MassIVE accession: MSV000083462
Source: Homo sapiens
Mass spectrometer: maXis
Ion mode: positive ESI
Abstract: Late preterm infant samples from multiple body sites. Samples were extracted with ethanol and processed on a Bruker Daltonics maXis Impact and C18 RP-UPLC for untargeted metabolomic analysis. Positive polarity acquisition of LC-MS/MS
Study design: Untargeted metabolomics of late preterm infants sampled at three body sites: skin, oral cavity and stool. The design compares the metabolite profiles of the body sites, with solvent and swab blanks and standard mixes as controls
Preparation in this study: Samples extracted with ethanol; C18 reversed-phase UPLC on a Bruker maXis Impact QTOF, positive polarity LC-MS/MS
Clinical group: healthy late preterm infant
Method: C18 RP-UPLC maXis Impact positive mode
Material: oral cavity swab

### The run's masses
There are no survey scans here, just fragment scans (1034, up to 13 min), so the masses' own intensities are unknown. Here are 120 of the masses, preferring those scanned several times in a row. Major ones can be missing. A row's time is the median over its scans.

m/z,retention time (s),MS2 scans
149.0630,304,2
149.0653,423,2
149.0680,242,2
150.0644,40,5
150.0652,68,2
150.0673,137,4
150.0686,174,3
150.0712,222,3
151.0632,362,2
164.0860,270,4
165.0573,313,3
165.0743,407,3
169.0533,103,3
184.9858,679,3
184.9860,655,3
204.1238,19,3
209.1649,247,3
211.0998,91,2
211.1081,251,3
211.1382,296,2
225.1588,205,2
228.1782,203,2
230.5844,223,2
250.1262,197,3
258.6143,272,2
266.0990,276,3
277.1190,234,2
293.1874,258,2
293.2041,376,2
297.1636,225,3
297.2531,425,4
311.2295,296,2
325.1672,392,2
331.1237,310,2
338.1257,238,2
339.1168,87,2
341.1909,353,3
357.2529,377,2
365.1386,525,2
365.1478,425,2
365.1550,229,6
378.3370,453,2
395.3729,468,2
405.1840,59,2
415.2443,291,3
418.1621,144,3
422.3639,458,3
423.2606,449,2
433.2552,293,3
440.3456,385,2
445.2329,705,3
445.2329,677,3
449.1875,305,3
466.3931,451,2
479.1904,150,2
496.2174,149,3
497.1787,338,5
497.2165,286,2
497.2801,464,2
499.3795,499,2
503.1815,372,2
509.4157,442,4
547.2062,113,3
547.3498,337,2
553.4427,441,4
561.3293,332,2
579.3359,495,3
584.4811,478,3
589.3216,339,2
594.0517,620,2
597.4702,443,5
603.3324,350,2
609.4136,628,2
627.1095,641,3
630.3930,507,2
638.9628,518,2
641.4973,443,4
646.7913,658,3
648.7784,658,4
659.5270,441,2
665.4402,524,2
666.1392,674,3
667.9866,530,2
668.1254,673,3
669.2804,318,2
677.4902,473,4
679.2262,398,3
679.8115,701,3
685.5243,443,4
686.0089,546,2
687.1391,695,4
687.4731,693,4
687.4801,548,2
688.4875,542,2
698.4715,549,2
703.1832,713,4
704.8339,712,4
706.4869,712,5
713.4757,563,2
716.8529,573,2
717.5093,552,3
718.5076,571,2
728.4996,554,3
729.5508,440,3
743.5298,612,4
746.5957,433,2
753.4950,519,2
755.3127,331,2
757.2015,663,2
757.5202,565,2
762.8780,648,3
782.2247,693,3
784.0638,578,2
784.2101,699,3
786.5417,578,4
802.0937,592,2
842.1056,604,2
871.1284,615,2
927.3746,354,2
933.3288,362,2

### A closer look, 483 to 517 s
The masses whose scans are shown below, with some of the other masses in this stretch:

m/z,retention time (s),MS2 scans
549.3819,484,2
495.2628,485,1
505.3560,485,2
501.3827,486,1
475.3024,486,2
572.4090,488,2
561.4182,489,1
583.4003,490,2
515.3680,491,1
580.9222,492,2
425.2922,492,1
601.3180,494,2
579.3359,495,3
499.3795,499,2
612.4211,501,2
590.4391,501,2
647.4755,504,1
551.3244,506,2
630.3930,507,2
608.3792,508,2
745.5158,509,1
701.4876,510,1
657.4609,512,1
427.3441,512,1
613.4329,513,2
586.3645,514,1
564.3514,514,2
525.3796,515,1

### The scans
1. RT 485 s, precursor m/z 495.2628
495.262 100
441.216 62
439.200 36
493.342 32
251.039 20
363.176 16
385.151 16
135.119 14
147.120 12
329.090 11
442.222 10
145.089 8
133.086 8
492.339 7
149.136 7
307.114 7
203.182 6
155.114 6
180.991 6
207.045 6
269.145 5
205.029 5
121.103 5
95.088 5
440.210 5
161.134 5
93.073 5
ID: Best ion formula, uncertain: C30H40O4P+. A better scan would help confirm this.

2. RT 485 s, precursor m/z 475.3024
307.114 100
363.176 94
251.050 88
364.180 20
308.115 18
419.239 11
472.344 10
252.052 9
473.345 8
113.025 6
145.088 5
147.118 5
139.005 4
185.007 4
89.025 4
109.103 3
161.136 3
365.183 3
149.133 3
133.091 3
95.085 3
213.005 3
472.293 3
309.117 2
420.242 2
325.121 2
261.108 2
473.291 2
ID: C28H44O4P+; most likely C28H43O4P as [M+H]+. No structure assigned.

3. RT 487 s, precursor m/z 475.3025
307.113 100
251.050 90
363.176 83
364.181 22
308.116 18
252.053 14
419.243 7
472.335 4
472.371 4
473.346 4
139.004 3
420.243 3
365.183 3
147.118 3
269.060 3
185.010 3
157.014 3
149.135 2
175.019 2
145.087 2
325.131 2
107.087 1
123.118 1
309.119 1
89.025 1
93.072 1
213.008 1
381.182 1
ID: C28H44O4P+; most likely C28H43O4P as [M+H]+. No structure assigned. Likely class: Organic phosphoric acids and derivatives.
Peaks:
- 307.113 = C16H20O4P+
- 363.176 = C20H28O4P+

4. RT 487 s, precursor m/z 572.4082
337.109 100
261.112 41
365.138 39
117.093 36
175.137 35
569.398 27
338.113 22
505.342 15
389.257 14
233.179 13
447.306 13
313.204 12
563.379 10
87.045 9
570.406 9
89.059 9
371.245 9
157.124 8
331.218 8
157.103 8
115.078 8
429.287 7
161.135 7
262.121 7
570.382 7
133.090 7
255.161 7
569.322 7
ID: Small ions: 157.124 C9H17O2+, 89.059 C4H9O2+, 87.045 C4H7O2+.

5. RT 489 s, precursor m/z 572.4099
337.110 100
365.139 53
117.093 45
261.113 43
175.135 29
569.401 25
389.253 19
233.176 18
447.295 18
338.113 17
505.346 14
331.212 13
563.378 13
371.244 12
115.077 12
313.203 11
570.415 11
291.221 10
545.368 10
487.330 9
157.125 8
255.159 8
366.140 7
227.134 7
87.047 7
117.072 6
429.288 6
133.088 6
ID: Best ion formula, uncertain: C31H58NO8+. This spectrum alone may not be enough to confirm it. Much of the strong signal is not assigned to this ion.

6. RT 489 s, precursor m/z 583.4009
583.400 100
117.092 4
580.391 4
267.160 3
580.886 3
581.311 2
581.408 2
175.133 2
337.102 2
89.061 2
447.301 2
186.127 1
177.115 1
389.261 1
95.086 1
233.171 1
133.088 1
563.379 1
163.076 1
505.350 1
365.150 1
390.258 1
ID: Mass differences fit C6H6 to 505.350. Small ions: 95.086 C7H11+, 89.061 C4H9O2+. Possible markers: 89.061 (polyethylene glycol unit).

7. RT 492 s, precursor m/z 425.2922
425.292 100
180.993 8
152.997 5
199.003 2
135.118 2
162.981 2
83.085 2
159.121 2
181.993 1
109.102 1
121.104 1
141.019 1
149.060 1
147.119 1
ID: Small ions: 135.118 C10H15+, 109.102 C8H13+, 83.085 C6H11+.

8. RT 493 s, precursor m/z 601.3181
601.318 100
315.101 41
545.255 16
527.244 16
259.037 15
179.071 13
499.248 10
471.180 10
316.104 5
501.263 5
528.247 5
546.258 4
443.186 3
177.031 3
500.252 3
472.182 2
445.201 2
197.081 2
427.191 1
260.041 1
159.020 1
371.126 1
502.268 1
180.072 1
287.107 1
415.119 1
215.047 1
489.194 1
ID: C28H51NaO10P+; most likely C28H51O10P as [M+Na]+. No structure assigned. A better scan would help confirm this.
Peaks:
- 179.071 = C10H11O3+
- 471.180 = C20H33NaO9P+
- 527.244 = C24H41NaO9P+
- 545.255 = C24H43NaO10P+
- 601.318 = C28H51NaO10P+ precursor

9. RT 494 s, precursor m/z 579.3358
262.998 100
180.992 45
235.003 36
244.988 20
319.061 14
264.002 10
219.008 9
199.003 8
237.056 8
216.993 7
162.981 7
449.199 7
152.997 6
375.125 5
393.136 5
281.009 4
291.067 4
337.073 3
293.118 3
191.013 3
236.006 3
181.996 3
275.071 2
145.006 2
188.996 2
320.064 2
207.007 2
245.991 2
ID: Comes out with scan 8, and together they fit one molecule, C28H51O10P, as [M+Na]+ there and [M+H]+ here. That would make the ion C28H52O10P+.

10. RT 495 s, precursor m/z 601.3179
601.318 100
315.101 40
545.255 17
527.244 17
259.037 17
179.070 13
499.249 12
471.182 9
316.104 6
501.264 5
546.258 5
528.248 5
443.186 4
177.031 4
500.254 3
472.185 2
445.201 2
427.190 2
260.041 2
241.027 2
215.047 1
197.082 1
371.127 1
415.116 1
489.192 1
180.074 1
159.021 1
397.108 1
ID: C28H51NaO10P+; most likely C28H51O10P as [M+Na]+. No structure assigned. A better scan would help confirm this.
Peaks:
- 471.182 = C20H33NaO9P+
- 527.244 = C24H41NaO9P+
- 545.255 = C24H43NaO10P+
- 601.318 = C28H51NaO10P+ precursor

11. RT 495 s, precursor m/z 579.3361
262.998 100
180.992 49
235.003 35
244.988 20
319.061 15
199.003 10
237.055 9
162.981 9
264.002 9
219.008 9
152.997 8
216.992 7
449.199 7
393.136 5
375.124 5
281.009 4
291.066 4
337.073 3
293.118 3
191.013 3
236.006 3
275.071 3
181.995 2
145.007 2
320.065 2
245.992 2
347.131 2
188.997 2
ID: Comes out with scan 8, and the two masses fit one molecule, C28H51O10P, as [M+Na]+ there and [M+H]+ here. That would make the ion C28H52O10P+.

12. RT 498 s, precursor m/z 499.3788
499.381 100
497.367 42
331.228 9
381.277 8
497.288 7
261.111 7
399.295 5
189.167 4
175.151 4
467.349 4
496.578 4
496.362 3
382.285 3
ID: Best ion formula, uncertain: C32H51O4+. A better scan would help confirm this.

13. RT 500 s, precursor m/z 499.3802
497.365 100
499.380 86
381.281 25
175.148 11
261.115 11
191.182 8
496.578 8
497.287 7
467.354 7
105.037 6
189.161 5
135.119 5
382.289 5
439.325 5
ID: Best ion formula, uncertain: C32H51O4+. A better scan would help confirm this.

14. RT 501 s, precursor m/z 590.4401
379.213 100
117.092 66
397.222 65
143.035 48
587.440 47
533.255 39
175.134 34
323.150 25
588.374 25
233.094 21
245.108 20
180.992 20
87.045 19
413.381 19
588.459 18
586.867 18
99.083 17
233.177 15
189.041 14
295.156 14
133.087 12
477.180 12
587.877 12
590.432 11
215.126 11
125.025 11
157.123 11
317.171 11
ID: Small ions: 87.045 C4H7O2+. Candidate ion formulas, none certain: C35H60NO6+ 0.11.

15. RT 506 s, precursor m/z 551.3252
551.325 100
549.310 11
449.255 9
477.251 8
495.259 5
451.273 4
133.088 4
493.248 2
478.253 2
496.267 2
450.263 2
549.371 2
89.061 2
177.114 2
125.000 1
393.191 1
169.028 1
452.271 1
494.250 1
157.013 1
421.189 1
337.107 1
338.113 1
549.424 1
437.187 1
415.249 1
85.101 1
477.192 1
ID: C33H44FN2O4+; most likely C33H43FN2O4 as [M+H]+. No structure assigned. A better scan would help confirm this.
Possible structures for C33H43FN2O4 [M+H]+ (probability):
- Cc1nc2c(cc(C3CCC(C)(C)CC3)n2C)c(-c2cc(F)c3c(c2C)CCCO3)c1C(OC(C)(C)C)C(=O)O: 27%
- other: 73%
Peaks:
- 85.101 = C6H13+
- 393.191 = C25H26FO3+
- 421.189 = C25H26FN2O3+
- 437.187 = C25H26FN2O4+
- 477.251 = C29H34FN2O3+
- 493.248 = C29H34FN2O4+
- 551.325 = C33H44FN2O4+ precursor

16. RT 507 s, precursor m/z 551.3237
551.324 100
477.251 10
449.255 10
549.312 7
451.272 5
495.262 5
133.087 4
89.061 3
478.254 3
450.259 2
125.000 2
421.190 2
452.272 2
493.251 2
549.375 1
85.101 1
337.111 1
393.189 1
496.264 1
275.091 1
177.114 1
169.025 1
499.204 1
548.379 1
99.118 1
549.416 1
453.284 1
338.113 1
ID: Best ion formula, uncertain: C33H44FN2O4+. A better scan would help confirm this.
Possible structures for C33H43FN2O4 [M+H]+ (probability):
- Cc1nc2c(cc(C3CCC(C)(C)CC3)n2C)c(-c2cc(F)c3c(c2C)CCCO3)c1C(OC(C)(C)C)C(=O)O: 27%
- other: 73%
Peaks:
- 85.101 = C6H13+
- 99.118 = C7H15+
- 169.025 = C6H5N2O4+
- 393.189 = C25H26FO3+
- 421.190 = C25H26FN2O3+
- 477.251 = C29H34FN2O3+
- 493.251 = C29H34FN2O4+
- 495.262 = C29H36FN2O4+
- 551.324 = C33H44FN2O4+ precursor

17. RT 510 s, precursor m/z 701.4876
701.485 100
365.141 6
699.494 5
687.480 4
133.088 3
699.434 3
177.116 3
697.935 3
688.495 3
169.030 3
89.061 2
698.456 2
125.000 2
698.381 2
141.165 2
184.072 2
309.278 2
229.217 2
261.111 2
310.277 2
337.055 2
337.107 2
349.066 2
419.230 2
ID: Best ion formula, uncertain: C36H70NaO11+. A better scan would help confirm this.

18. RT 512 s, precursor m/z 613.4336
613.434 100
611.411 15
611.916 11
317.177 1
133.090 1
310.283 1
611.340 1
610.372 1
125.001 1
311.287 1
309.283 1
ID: Best ion formula, uncertain: C32H62NaO9+. Another ion of the same compound would help confirm this.

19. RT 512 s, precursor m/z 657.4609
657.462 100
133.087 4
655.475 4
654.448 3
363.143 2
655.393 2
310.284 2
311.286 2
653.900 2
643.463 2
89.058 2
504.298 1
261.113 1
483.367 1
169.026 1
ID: Best ion formula, uncertain: C34H66NaO10+. A better scan would help confirm this.

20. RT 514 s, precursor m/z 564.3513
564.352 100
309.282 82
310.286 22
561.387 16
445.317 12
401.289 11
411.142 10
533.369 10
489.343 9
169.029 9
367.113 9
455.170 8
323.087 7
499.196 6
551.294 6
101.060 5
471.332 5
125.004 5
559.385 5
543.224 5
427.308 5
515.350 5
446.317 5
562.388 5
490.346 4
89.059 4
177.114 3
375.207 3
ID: Candidate ion formulas, none certain: C31H50NO8+ 0.12.

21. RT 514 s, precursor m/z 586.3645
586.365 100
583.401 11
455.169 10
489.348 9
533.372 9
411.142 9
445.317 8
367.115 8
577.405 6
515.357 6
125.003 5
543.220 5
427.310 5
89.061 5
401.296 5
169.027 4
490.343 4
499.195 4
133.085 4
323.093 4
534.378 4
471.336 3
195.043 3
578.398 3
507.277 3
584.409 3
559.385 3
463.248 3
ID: Small ions: 89.061 C4H9O2+. Possible markers: 89.061 (polyethylene glycol unit).

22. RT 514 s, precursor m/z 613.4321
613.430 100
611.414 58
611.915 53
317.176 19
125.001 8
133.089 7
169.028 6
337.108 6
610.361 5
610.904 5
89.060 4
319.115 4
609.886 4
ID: Best ion formula, uncertain: C32H62NaO9+. Another ion of the same compound would help confirm this.

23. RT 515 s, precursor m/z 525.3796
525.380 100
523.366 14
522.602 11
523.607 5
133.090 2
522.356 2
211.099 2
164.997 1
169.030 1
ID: Best ion formula, uncertain: C28H54NaO7+. A better scan would help confirm this.

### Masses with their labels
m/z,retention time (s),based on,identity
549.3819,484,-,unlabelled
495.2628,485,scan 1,tentatively C30H40O4P+
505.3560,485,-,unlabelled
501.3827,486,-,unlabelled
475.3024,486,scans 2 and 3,probably C28H43O4P [M+H]+
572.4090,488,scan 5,tentatively C31H58NO8+ (the spectrum may be mixed)
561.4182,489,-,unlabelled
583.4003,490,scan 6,unlabelled
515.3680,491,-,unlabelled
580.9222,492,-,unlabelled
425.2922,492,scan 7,unlabelled
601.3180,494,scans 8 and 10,probably C28H51O10P [M+Na]+
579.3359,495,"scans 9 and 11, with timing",probably [M+H]+ of the molecule that gives 601.3180 (C28H51O10P)
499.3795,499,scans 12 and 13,tentatively C32H51O4+
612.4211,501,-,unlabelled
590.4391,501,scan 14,unlabelled
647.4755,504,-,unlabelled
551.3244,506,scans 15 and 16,probably C33H43FN2O4 [M+H]+
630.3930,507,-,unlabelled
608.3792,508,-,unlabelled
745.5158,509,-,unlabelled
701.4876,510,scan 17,tentatively C36H70NaO11+
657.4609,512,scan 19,tentatively C34H66NaO10+
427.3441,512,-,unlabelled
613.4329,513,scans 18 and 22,tentatively C32H62NaO9+
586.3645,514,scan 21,unlabelled
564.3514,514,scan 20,unlabelled
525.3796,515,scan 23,tentatively C28H54NaO7+

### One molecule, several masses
- At 494 s, 2 masses probably come from one molecule, C28H51O10P: 601.3180 [M+Na]+ and 579.3359 [M+H]+.